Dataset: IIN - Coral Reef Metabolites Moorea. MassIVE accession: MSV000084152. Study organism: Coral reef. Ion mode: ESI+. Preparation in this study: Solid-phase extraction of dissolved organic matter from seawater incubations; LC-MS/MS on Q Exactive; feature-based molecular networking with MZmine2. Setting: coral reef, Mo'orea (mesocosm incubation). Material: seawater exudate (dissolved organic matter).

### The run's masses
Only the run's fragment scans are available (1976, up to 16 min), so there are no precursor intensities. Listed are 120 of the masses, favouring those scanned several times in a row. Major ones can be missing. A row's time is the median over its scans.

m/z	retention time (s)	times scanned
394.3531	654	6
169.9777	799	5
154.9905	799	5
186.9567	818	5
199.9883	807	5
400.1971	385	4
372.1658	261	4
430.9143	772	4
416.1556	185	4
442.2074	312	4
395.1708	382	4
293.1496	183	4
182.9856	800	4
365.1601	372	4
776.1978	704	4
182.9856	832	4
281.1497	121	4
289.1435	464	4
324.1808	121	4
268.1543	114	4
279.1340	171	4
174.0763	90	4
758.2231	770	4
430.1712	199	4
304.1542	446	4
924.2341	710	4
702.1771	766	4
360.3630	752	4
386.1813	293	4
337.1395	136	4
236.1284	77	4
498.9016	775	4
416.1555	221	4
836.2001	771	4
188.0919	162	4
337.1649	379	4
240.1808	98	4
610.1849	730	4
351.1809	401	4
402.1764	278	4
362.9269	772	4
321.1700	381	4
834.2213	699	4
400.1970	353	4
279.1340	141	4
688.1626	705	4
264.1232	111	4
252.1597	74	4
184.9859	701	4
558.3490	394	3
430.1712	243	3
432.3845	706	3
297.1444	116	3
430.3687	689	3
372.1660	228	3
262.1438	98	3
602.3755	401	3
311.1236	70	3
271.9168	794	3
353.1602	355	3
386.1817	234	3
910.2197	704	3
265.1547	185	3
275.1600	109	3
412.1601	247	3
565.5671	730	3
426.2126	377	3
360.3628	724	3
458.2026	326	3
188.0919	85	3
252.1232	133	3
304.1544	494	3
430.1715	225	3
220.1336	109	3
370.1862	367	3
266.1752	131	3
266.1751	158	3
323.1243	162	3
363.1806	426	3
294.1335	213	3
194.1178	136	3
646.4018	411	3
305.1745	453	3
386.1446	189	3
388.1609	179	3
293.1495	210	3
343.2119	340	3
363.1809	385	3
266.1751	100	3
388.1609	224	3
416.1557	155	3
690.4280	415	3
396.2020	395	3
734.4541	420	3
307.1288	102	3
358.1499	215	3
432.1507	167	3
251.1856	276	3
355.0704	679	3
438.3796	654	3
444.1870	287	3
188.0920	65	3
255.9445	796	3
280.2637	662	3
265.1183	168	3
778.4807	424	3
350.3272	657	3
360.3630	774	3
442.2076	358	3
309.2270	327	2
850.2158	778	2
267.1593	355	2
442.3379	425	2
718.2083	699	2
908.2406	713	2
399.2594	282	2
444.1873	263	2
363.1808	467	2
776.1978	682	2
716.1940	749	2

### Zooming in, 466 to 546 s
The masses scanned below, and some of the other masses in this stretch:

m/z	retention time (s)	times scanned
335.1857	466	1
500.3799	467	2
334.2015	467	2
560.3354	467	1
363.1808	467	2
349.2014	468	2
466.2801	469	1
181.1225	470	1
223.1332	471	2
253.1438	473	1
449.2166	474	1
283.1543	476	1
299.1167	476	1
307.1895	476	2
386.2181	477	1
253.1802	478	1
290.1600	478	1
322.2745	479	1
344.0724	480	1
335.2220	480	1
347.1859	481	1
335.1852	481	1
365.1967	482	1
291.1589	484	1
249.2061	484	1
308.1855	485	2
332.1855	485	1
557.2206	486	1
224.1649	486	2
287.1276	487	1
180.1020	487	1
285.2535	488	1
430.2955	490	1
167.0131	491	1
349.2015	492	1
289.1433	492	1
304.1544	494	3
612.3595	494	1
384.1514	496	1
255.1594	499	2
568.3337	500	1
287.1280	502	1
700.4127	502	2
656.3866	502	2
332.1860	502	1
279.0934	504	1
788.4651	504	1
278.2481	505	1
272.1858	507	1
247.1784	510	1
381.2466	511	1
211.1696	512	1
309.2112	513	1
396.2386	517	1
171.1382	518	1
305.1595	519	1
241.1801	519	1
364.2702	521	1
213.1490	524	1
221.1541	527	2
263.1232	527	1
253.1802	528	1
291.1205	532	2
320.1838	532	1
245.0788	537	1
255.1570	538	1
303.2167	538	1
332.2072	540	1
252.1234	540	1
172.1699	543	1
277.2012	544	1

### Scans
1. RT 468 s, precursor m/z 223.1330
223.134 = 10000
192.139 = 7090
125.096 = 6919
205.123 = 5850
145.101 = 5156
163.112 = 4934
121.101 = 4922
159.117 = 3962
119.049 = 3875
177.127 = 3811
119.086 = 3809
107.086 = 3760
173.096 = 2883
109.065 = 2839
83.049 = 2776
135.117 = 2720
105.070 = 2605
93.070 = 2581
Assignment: The ion is C13H19O3+.
Annotated peaks:
- 83.049: C5H7O+
- 93.070: C7H9+
- 105.070: C8H9+
- 107.086: C8H11+
- 109.065: C7H9O+
- 119.049: C8H7O+
- 119.086: C9H11+
- 121.101: C9H13+
- 125.096: C8H13O+ loss of C5H6O2
- 135.117: C10H15+ loss of C3H4O3
- 145.101: C11H13+ loss of C2H6O3
- 159.117: C12H15+ loss of CH2O2 + H2O
- 163.112: C11H15O+ loss of C2H4O2
- 173.096: C12H13O+
- 177.127: C12H17O+ loss of CH2O2
- 205.123: C13H17O2+ loss of H2O
- 223.134: C13H19O3+ (precursor)

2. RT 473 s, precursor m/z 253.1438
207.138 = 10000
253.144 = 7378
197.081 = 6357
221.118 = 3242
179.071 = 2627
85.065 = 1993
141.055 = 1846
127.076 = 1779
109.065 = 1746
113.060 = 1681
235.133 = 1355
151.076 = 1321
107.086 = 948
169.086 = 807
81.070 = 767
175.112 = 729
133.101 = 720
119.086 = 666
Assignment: C14H21O4+; most likely C14H20O4 as [M+H]+. No structure assigned.
Annotated peaks:
- 81.070: C6H9+
- 85.065: C5H9O+
- 107.086: C8H11+
- 109.065: C7H9O+
- 113.060: C6H9O2+
- 119.086: C9H11+
- 127.076: C7H11O2+
- 133.101: C10H13+
- 141.055: C7H9O3+
- 151.076: C9H11O2+
- 169.086: C9H13O3+ loss of C5H8O
- 175.112: C12H15O+ loss of C2H6O3
- 179.071: C10H11O3+ loss of C4H10O
- 197.081: C10H13O4+ loss of C4H8
- 207.138: C13H19O2+ loss of CH2O2
- 221.118: C13H17O3+ loss of CH4O
- 235.133: C14H19O3+ loss of H2O
- 253.144: C14H21O4+ (precursor)

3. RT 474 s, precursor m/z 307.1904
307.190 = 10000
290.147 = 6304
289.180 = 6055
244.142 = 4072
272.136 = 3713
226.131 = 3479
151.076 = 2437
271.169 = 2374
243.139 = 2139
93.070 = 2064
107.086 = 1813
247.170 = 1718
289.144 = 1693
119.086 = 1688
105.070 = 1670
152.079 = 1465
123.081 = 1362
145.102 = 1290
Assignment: The ion is C18H27O4+. This ion alone may not settle the call.
Annotated peaks:
- 93.070: C7H9+
- 105.070: C8H9+
- 107.086: C8H11+
- 119.086: C9H11+
- 123.081: C8H11O+
- 145.102: C11H13+
- 151.076: C9H11O2+
- 243.139: C16H19O2+
- 247.170: C16H23O2+ loss of C2H4O2
- 271.169: C18H23O2+ loss of 2 H2O
- 289.180: C18H25O3+ loss of H2O
- 307.190: C18H27O4+ (precursor)

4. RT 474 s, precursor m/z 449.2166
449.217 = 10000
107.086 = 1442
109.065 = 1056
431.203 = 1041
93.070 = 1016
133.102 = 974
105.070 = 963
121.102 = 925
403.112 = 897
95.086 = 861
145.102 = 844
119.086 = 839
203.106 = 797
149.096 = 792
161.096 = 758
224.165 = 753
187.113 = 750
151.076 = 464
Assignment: Tentative composition C24H33O8+.
Annotated peaks:
- 93.070: C7H9+
- 95.086: C7H11+
- 105.070: C8H9+
- 107.086: C8H11+
- 109.065: C7H9O+
- 119.086: C9H11+
- 121.102: C9H13+
- 133.102: C10H13+
- 145.102: C11H13+
- 149.096: C10H13O+
- 151.076: C9H11O2+
- 161.096: C11H13O+
- 187.113: C13H15O+
- 203.106: C13H15O2+
- 449.217: C24H33O8+ (precursor)

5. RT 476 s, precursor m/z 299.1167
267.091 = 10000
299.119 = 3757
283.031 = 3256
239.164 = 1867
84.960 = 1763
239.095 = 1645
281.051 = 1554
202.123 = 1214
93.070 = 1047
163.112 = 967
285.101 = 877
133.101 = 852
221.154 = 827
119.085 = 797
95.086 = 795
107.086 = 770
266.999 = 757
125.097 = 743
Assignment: Losses from the precursor: CH4O to 267.091, C2H4O2 to 239.095. Small ions: 163.112 C11H15O+, 133.101 C10H13+, 125.097 C8H13O+, 119.085 C9H11+, 107.086 C8H11+, 95.086 C7H11+, 93.070 C7H9+.

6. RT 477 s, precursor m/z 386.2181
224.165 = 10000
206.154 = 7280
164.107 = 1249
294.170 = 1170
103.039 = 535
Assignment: C19H32NO7+; most likely C19H31NO7 as [M+H]+. No structure assigned.
Annotated peaks:
- 103.039: C4H7O3+
- 164.107: C10H14NO+
- 206.154: C13H20NO+
- 224.165: C13H22NO2+
- 294.170: C16H24NO4+ loss of C3H8O3

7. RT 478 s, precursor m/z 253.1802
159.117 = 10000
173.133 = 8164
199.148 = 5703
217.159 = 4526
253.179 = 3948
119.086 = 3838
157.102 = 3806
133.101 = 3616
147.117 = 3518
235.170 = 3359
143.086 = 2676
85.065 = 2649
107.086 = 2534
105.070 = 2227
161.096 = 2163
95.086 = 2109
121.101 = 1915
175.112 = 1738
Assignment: C15H25O3+; most likely C15H24O3 as [M+H]+. No structure assigned.
Annotated peaks:
- 85.065: C5H9O+
- 95.086: C7H11+
- 105.070: C8H9+
- 107.086: C8H11+
- 119.086: C9H11+
- 121.101: C9H13+
- 133.101: C10H13+
- 147.117: C11H15+
- 157.102: C12H13+
- 159.117: C12H15+
- 173.133: C13H17+
- 175.112: C12H15O+
- 199.148: C15H19+ loss of 3 H2O
- 217.159: C15H21O+ loss of 2 H2O
- 235.170: C15H23O2+ loss of H2O
- 253.179: C15H25O3+ (precursor)

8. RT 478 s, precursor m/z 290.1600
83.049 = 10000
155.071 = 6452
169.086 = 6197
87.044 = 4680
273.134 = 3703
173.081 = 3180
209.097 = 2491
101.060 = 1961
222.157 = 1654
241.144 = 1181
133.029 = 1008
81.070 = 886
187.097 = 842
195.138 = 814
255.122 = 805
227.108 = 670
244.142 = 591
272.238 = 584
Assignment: C13H24NO6+; most likely C13H20O6 as [M+NH4]+. No structure assigned.
Annotated peaks:
- 81.070: C6H9+
- 83.049: C5H7O+
- 87.044: C4H7O2+
- 101.060: C5H9O2+
- 133.029: C8H5O2+
- 155.071: C8H11O3+
- 169.086: C9H13O3+
- 173.081: C8H13O4+
- 187.097: C9H15O4+
- 195.138: C12H19O2+ loss of CH5NO4
- 273.134: C13H21O6+ loss of NH3
Structure candidates for C13H20O6 [M+NH4]+, most likely first:
- CC1CCC(=O)OC(C)CC(=O)OC(C)CC(=O)O1 (in silico), p=10%
- CCC1CC(=O)OC(C)CC(=O)OC(C)CC(=O)O1, p=9%
- not listed, p=81%

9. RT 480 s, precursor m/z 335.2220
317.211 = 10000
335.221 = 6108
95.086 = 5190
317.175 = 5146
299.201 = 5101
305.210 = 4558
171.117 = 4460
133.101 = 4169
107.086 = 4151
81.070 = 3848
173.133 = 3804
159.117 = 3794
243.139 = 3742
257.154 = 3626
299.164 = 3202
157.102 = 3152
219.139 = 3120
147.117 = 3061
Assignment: The ion is C20H31O4+.
Annotated peaks:
- 81.070: C6H9+
- 95.086: C7H11+
- 107.086: C8H11+
- 133.101: C10H13+
- 147.117: C11H15+
- 157.102: C12H13+
- 159.117: C12H15+
- 171.117: C13H15+
- 173.133: C13H17+
- 219.139: C14H19O2+
- 257.154: C17H21O2+
- 299.201: C20H27O2+ loss of 2 H2O
- 317.211: C20H29O3+ loss of H2O
- 335.221: C20H31O4+ (precursor)

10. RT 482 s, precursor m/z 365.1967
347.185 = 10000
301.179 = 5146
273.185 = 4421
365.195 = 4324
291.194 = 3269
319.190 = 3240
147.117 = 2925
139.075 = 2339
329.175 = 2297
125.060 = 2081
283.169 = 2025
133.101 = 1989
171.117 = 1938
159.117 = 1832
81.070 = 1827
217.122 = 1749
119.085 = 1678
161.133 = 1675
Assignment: The ion is C20H29O6+.
Annotated peaks:
- 81.070: C6H9+
- 119.085: C9H11+
- 125.060: C7H9O2+
- 133.101: C10H13+
- 139.075: C8H11O2+
- 147.117: C11H15+
- 159.117: C12H15+
- 161.133: C12H17+
- 171.117: C13H15+
- 217.122: C14H17O2+
- 273.185: C18H25O2+ loss of C2H4O4
- 283.169: C19H23O2+
- 301.179: C19H25O3+ loss of CH2O2 + H2O
- 319.190: C19H27O4+ loss of CH2O2
- 329.175: C20H25O4+ loss of 2 H2O
- 347.185: C20H27O5+ loss of H2O
- 365.195: C20H29O6+ (precursor)

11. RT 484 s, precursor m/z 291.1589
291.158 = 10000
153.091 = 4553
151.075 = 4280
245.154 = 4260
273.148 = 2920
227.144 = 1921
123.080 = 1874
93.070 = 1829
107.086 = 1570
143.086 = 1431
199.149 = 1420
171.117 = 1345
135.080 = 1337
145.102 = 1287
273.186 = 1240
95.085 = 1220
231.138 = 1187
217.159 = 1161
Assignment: The ion is C17H23O4+.
Annotated peaks:
- 93.070: C7H9+
- 95.085: C7H11+
- 107.086: C8H11+
- 123.080: C8H11O+
- 135.080: C9H11O+
- 143.086: C11H11+
- 145.102: C11H13+
- 151.075: C9H11O2+
- 153.091: C9H13O2+
- 171.117: C13H15+
- 199.149: C15H19+ loss of C2H4O4
- 217.159: C15H21O+ loss of C2H2O3
- 227.144: C16H19O+ loss of CH2O2 + H2O
- 231.138: C15H19O2+ loss of C2H4O2
- 245.154: C16H21O2+ loss of CH2O2
- 273.148: C17H21O3+ loss of H2O
- 291.158: C17H23O4+ (precursor)

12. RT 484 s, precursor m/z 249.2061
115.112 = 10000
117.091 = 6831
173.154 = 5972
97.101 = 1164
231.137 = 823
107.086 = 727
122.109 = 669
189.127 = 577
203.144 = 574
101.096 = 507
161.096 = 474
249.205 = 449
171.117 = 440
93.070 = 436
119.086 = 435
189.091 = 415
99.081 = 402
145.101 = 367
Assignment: C13H29O4+; most likely C13H28O4 as [M+H]+. No structure assigned. Class: Organooxygen compounds.
Annotated peaks:
- 93.070: C7H9+
- 97.101: C7H13+
- 99.081: C6H11O+
- 101.096: C6H13O+
- 107.086: C8H11+
- 115.112: C7H15O+
- 117.091: C6H13O2+
- 119.086: C9H11+
- 173.154: C10H21O2+ loss of C3H8O2
- 249.205: C13H29O4+ (precursor)

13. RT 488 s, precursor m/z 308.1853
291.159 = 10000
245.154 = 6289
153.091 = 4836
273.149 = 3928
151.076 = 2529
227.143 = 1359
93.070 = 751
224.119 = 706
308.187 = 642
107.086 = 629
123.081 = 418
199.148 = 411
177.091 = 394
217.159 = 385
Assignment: C17H26NO4+; most likely C17H22O4 as [M+NH4]+. No structure assigned.
Annotated peaks:
- 93.070: C7H9+
- 107.086: C8H11+
- 123.081: C8H11O+
- 151.076: C9H11O2+
- 153.091: C9H13O2+
- 199.148: C15H19+
- 227.143: C16H19O+
- 245.154: C16H21O2+ loss of CH5NO2
- 273.149: C17H21O3+ loss of H2O + NH3
- 291.159: C17H23O4+ loss of NH3
- 308.187: C17H26NO4+ (precursor)

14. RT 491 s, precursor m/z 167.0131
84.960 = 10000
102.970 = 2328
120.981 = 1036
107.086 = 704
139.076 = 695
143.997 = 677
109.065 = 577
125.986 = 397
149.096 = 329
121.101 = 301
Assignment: Reads as inorganic or metal-containing ion.

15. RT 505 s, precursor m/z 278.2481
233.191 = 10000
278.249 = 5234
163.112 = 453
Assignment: The ion is C18H32NO+. Class: Benzene and substituted derivatives.
Annotated peaks:
- 163.112: C11H15O+
- 233.191: C16H25O+ loss of C2H7N
- 278.249: C18H32NO+ (precursor)

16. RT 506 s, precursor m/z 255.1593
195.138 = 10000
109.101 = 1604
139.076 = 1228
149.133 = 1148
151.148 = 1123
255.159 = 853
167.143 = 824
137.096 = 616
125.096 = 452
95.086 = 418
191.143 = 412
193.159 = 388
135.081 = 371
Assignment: The ion is C14H23O4+.
Annotated peaks:
- 95.086: C7H11+
- 109.101: C8H13+
- 125.096: C8H13O+
- 137.096: C9H13O+
- 139.076: C8H11O2+
- 149.133: C11H17+
- 151.148: C11H19+
- 167.143: C11H19O+ loss of C3H4O3
- 191.143: C13H19O+ loss of CH2O2 + H2O
- 195.138: C12H19O2+ loss of C2H4O2
- 255.159: C14H23O4+ (precursor)

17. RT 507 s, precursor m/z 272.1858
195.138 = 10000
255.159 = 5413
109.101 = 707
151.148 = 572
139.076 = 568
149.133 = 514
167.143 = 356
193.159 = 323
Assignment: The ion is C14H26NO4+.
Annotated peaks:
- 109.101: C8H13+
- 139.076: C8H11O2+
- 149.133: C11H17+
- 151.148: C11H19+
- 195.138: C12H19O2+ loss of C2H7NO2
- 255.159: C14H23O4+ loss of NH3

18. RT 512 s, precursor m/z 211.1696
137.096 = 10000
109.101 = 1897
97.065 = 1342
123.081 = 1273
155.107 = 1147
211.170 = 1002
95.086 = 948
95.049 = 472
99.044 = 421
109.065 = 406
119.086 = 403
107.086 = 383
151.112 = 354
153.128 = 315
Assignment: The ion is C13H23O2+.
Annotated peaks:
- 95.049: C6H7O+
- 95.086: C7H11+
- 97.065: C6H9O+
- 99.044: C5H7O2+
- 109.065: C7H9O+
- 109.101: C8H13+
- 123.081: C8H11O+ loss of C5H12O
- 137.096: C9H13O+ loss of C4H10O
- 155.107: C9H15O2+ loss of C4H8
- 211.170: C13H23O2+ (precursor)

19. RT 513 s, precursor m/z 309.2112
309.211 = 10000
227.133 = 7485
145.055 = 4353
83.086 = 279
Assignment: Tentative composition C16H29N4S+.
Annotated peaks:
- 145.055: C4H9N4S+
- 227.133: C10H19N4S+ loss of C6H10
- 309.211: C16H29N4S+ (precursor)
Structure candidates for C16H28N4S [M+H]+, most likely first:
- CN(C)c1nsc(N(C2CCCCC2)C2CCCCC2)n1 (in silico), p=14%
- not listed, p=86%

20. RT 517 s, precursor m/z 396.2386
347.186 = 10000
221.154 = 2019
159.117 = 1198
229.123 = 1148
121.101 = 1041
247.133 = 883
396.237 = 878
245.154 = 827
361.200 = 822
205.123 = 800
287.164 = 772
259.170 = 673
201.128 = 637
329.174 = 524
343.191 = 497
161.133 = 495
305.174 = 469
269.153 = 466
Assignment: C21H34NO6+; most likely C21H30O6 as [M+NH4]+. No structure assigned.
Annotated peaks:
- 121.101: C9H13+
- 159.117: C12H15+
- 161.133: C12H17+
- 201.128: C14H17O+
- 205.123: C13H17O2+
- 221.154: C14H21O2+
- 245.154: C16H21O2+
- 247.133: C15H19O3+
- 259.170: C17H23O2+
- 269.153: C18H21O2+
- 287.164: C18H23O3+
- 305.174: C18H25O4+ loss of C3H9NO2
- 329.174: C20H25O4+
- 343.191: C21H27O4+ loss of 2 H2O + NH3
- 347.186: C20H27O5+
- 361.200: C21H29O5+ loss of H2O + NH3
- 396.237: C21H34NO6+ (precursor)

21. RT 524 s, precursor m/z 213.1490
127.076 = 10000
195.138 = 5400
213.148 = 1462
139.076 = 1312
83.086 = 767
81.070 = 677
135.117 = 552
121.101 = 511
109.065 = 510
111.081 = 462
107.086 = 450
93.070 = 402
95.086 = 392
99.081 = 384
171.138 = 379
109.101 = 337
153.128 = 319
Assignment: The ion is C12H21O3+.
Annotated peaks:
- 81.070: C6H9+
- 83.086: C6H11+
- 93.070: C7H9+
- 107.086: C8H11+
- 109.065: C7H9O+
- 111.081: C7H11O+
- 121.101: C9H13+ loss of C3H8O3
- 127.076: C7H11O2+ loss of C5H10O
- 135.117: C10H15+ loss of C2H6O3
- 139.076: C8H11O2+ loss of C4H10O
- 195.138: C12H19O2+ loss of H2O
- 213.148: C12H21O3+ (precursor)

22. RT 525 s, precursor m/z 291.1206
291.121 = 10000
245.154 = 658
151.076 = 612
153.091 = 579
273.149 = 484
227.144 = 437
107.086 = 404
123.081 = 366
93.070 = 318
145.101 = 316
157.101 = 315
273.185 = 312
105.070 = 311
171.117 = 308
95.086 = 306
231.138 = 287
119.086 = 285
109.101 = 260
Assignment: C14H20NaO5+; most likely C14H20O5 as [M+Na]+. No structure assigned.
Annotated peaks:
- 93.070: C7H9+
- 95.086: C7H11+
- 105.070: C8H9+
- 107.086: C8H11+
- 109.101: C8H13+
- 119.086: C9H11+
- 123.081: C8H11O+
- 145.101: C11H13+
- 151.076: C9H11O2+
- 153.091: C9H13O2+
- 157.101: C12H13+
- 171.117: C13H15+
- 291.121: C14H20NaO5+ (precursor)

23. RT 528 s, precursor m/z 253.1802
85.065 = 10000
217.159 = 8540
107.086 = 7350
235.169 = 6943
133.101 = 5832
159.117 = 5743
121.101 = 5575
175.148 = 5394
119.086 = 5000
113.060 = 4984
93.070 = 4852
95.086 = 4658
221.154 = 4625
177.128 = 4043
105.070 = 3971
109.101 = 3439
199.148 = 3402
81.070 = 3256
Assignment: C15H25O3+; most likely C15H24O3 as [M+H]+. No structure assigned.
Annotated peaks:
- 81.070: C6H9+
- 85.065: C5H9O+
- 93.070: C7H9+
- 95.086: C7H11+
- 105.070: C8H9+
- 107.086: C8H11+
- 109.101: C8H13+
- 113.060: C6H9O2+
- 119.086: C9H11+
- 121.101: C9H13+
- 133.101: C10H13+
- 159.117: C12H15+
- 175.148: C13H19+ loss of C2H6O3
- 177.128: C12H17O+ loss of C3H8O2
- 199.148: C15H19+ loss of 3 H2O
- 217.159: C15H21O+ loss of 2 H2O
- 221.154: C14H21O2+ loss of CH4O
- 235.169: C15H23O2+ loss of H2O

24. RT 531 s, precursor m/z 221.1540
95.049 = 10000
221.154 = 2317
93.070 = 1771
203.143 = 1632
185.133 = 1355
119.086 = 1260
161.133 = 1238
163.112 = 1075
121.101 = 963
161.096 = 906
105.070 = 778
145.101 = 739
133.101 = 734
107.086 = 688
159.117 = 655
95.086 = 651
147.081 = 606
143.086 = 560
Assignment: The ion is C14H21O2+.
Annotated peaks:
- 93.070: C7H9+
- 95.049: C6H7O+
- 95.086: C7H11+
- 105.070: C8H9+
- 107.086: C8H11+
- 119.086: C9H11+
- 121.101: C9H13+
- 133.101: C10H13+ loss of C4H8O2
- 143.086: C11H11+
- 145.101: C11H13+ loss of C3H8O2
- 147.081: C10H11O+ loss of C4H10O
- 159.117: C12H15+ loss of C2H6O2
- 161.096: C11H13O+ loss of C3H8O
- 161.133: C12H17+ loss of C2H4O2
- 163.112: C11H15O+ loss of C3H6O
- 185.133: C14H17+ loss of 2 H2O
- 203.143: C14H19O+ loss of H2O
- 221.154: C14H21O2+ (precursor)

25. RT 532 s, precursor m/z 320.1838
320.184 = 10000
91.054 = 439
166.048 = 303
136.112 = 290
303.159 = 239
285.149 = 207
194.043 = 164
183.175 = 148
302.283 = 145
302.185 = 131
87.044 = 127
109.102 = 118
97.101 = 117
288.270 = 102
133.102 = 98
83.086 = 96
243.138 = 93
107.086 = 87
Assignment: C16H27NNaO4+; most likely C16H27NO4 as [M+Na]+. No structure assigned.
Annotated peaks:
- 83.086: C6H11+
- 87.044: C4H7O2+
- 91.054: C7H7+
- 97.101: C7H13+
- 107.086: C8H11+
- 109.102: C8H13+
- 133.102: C10H13+
- 136.112: C9H14N+
- 166.048: C6H9NNaO3+
- 183.175: C12H23O+
- 194.043: C7H9NNaO4+
- 243.138: C16H19O2+
- 320.184: C16H27NNaO4+ (precursor)

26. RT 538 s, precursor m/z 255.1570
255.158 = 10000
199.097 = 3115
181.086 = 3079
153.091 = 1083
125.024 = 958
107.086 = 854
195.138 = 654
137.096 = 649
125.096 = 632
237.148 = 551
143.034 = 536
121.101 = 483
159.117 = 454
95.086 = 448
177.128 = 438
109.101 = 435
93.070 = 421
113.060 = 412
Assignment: No confident match or formula.

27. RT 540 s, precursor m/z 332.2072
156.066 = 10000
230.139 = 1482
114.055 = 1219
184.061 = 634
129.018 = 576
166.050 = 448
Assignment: C16H30NO6+; most likely C16H29NO6 as [M+H]+. No structure assigned.
Annotated peaks:
- 114.055: C5H8NO2+
- 129.018: C5H5O4+
- 156.066: C7H10NO3+
- 166.050: C8H8NO3+
- 230.139: C11H20NO4+

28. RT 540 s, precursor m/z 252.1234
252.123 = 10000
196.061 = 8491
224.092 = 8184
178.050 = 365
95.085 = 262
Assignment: [M+H]+ of C13H17NO4, probably CCOC(=O)c1cc(C(=O)OCC)c(C)nc1C.
Annotated peaks:
- 178.050: C9H8NO3+ loss of C4H10O
- 196.061: C9H10NO4+ loss of C4H8
- 224.092: C11H14NO4+ loss of C2H4
- 252.123: C13H18NO4+ (precursor)
Structure candidates for C13H17NO4 [M+H]+, most likely first:
- CCOC(=O)c1cc(C(=O)OCC)c(C)nc1C, p=73%
- diethyl 2-ethylpyridine-3,5-dicarboxylate, CCOC(=O)c1cnc(CC)c(C(=O)OCC)c1, p=8%
- not listed, p=19%

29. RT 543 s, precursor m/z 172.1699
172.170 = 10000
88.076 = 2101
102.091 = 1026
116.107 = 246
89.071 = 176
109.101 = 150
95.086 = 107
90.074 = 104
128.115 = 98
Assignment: C10H22NO+; most likely C10H21NO as [M+H]+. No structure assigned.
Annotated peaks:
- 88.076: C4H10NO+ loss of C6H12
- 95.086: C7H11+
- 102.091: C5H12NO+ loss of C5H10
- 109.101: C8H13+
- 116.107: C6H14NO+ loss of C4H8
- 172.170: C10H22NO+ (precursor)
Structure candidates for C10H21NO [M+H]+, most likely first:
- Decanamide, CCCCCCCCCC(N)=O, p=20%
- not listed, p=80%

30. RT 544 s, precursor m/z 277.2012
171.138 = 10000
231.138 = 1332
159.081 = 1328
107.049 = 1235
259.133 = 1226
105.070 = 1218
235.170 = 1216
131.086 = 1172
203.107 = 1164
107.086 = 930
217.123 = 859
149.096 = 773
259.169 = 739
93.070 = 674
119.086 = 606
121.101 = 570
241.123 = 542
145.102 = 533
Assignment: C14H29O5+; most likely C14H28O5 as [M+H]+. No structure assigned.
Annotated peaks:
- 93.070: C7H9+
- 105.070: C8H9+
- 107.049: C7H7O+
- 107.086: C8H11+
- 119.086: C9H11+
- 121.101: C9H13+
- 131.086: C10H11+
- 145.102: C11H13+
- 149.096: C10H13O+
- 171.138: C10H19O2+
Structure candidates for C14H28O5 [M+H]+, most likely first:
- 2-[2-(2-hydroxyethoxy)ethoxy]ethyl octanoate, CCCCCCCC(=O)OCCOCCOCCO, p=18%
- not listed, p=82%

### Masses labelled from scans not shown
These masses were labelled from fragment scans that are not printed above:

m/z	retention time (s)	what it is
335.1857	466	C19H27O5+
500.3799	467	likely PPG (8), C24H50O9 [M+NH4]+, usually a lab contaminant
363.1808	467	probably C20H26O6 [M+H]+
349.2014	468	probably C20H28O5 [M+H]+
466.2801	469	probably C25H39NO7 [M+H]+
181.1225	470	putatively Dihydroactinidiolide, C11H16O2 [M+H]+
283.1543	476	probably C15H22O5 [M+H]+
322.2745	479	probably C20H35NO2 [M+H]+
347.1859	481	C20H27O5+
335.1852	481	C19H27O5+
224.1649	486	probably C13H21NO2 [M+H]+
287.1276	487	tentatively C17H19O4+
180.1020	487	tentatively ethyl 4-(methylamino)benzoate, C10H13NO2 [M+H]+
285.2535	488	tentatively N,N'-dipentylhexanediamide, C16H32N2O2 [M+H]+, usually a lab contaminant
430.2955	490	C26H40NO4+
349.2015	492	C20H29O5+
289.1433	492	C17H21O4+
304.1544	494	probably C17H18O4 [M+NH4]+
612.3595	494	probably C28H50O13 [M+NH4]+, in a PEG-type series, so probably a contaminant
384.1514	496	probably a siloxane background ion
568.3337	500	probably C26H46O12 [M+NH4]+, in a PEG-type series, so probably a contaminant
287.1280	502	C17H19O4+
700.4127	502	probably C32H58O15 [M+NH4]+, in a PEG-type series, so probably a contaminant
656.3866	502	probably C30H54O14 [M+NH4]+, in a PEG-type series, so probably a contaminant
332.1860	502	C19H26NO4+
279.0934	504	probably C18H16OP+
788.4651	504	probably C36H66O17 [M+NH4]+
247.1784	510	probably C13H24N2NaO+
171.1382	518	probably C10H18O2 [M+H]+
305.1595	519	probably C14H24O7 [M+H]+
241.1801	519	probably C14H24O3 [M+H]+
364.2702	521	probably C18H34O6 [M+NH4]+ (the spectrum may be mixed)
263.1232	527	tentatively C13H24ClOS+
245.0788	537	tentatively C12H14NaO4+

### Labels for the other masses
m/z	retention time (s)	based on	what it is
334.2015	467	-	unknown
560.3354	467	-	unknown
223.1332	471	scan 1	C13H19O3+
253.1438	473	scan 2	probably C14H20O4 [M+H]+
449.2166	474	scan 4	tentatively C24H33O8+
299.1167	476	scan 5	unknown
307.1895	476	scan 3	probably C18H27O4+
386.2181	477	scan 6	probably C19H31NO7 [M+H]+
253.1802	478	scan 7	probably C15H24O3 [M+H]+
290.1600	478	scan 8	probably C13H20O6 [M+NH4]+
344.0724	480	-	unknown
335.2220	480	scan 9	C20H31O4+
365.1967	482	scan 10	C20H29O6+
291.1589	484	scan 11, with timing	probably [M+H]+ of the molecule that gives 308.1855 (C17H22O4)
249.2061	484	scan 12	probably C13H28O4 [M+H]+
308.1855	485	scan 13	probably C17H22O4 [M+NH4]+
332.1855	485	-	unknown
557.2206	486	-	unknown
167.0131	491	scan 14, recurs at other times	probably an inorganic or metal-containing ion (perhaps background, or a peak's tail)
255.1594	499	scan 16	C14H23O4+
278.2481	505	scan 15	C18H32NO+
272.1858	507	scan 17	C14H26NO4+
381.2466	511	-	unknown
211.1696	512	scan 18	C13H23O2+
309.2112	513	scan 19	tentatively C16H29N4S+
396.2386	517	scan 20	probably C21H30O6 [M+NH4]+
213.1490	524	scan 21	C12H21O3+
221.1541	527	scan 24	C14H21O2+
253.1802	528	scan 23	probably C15H24O3 [M+H]+
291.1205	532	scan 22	probably C14H20O5 [M+Na]+
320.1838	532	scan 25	probably C16H27NO4 [M+Na]+
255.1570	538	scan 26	unknown
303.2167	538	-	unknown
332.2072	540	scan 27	probably C16H29NO6 [M+H]+
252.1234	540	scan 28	likely CCOC(=O)c1cc(C(=O)OCC)c(C)nc1C, C13H17NO4 [M+H]+
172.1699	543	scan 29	probably C10H21NO [M+H]+
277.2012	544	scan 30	probably C14H28O5 [M+H]+

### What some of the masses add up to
- At 485 s, 2 masses probably come from one molecule, C17H22O4: 308.1855 [M+NH4]+ and 291.1589 [M+H]+.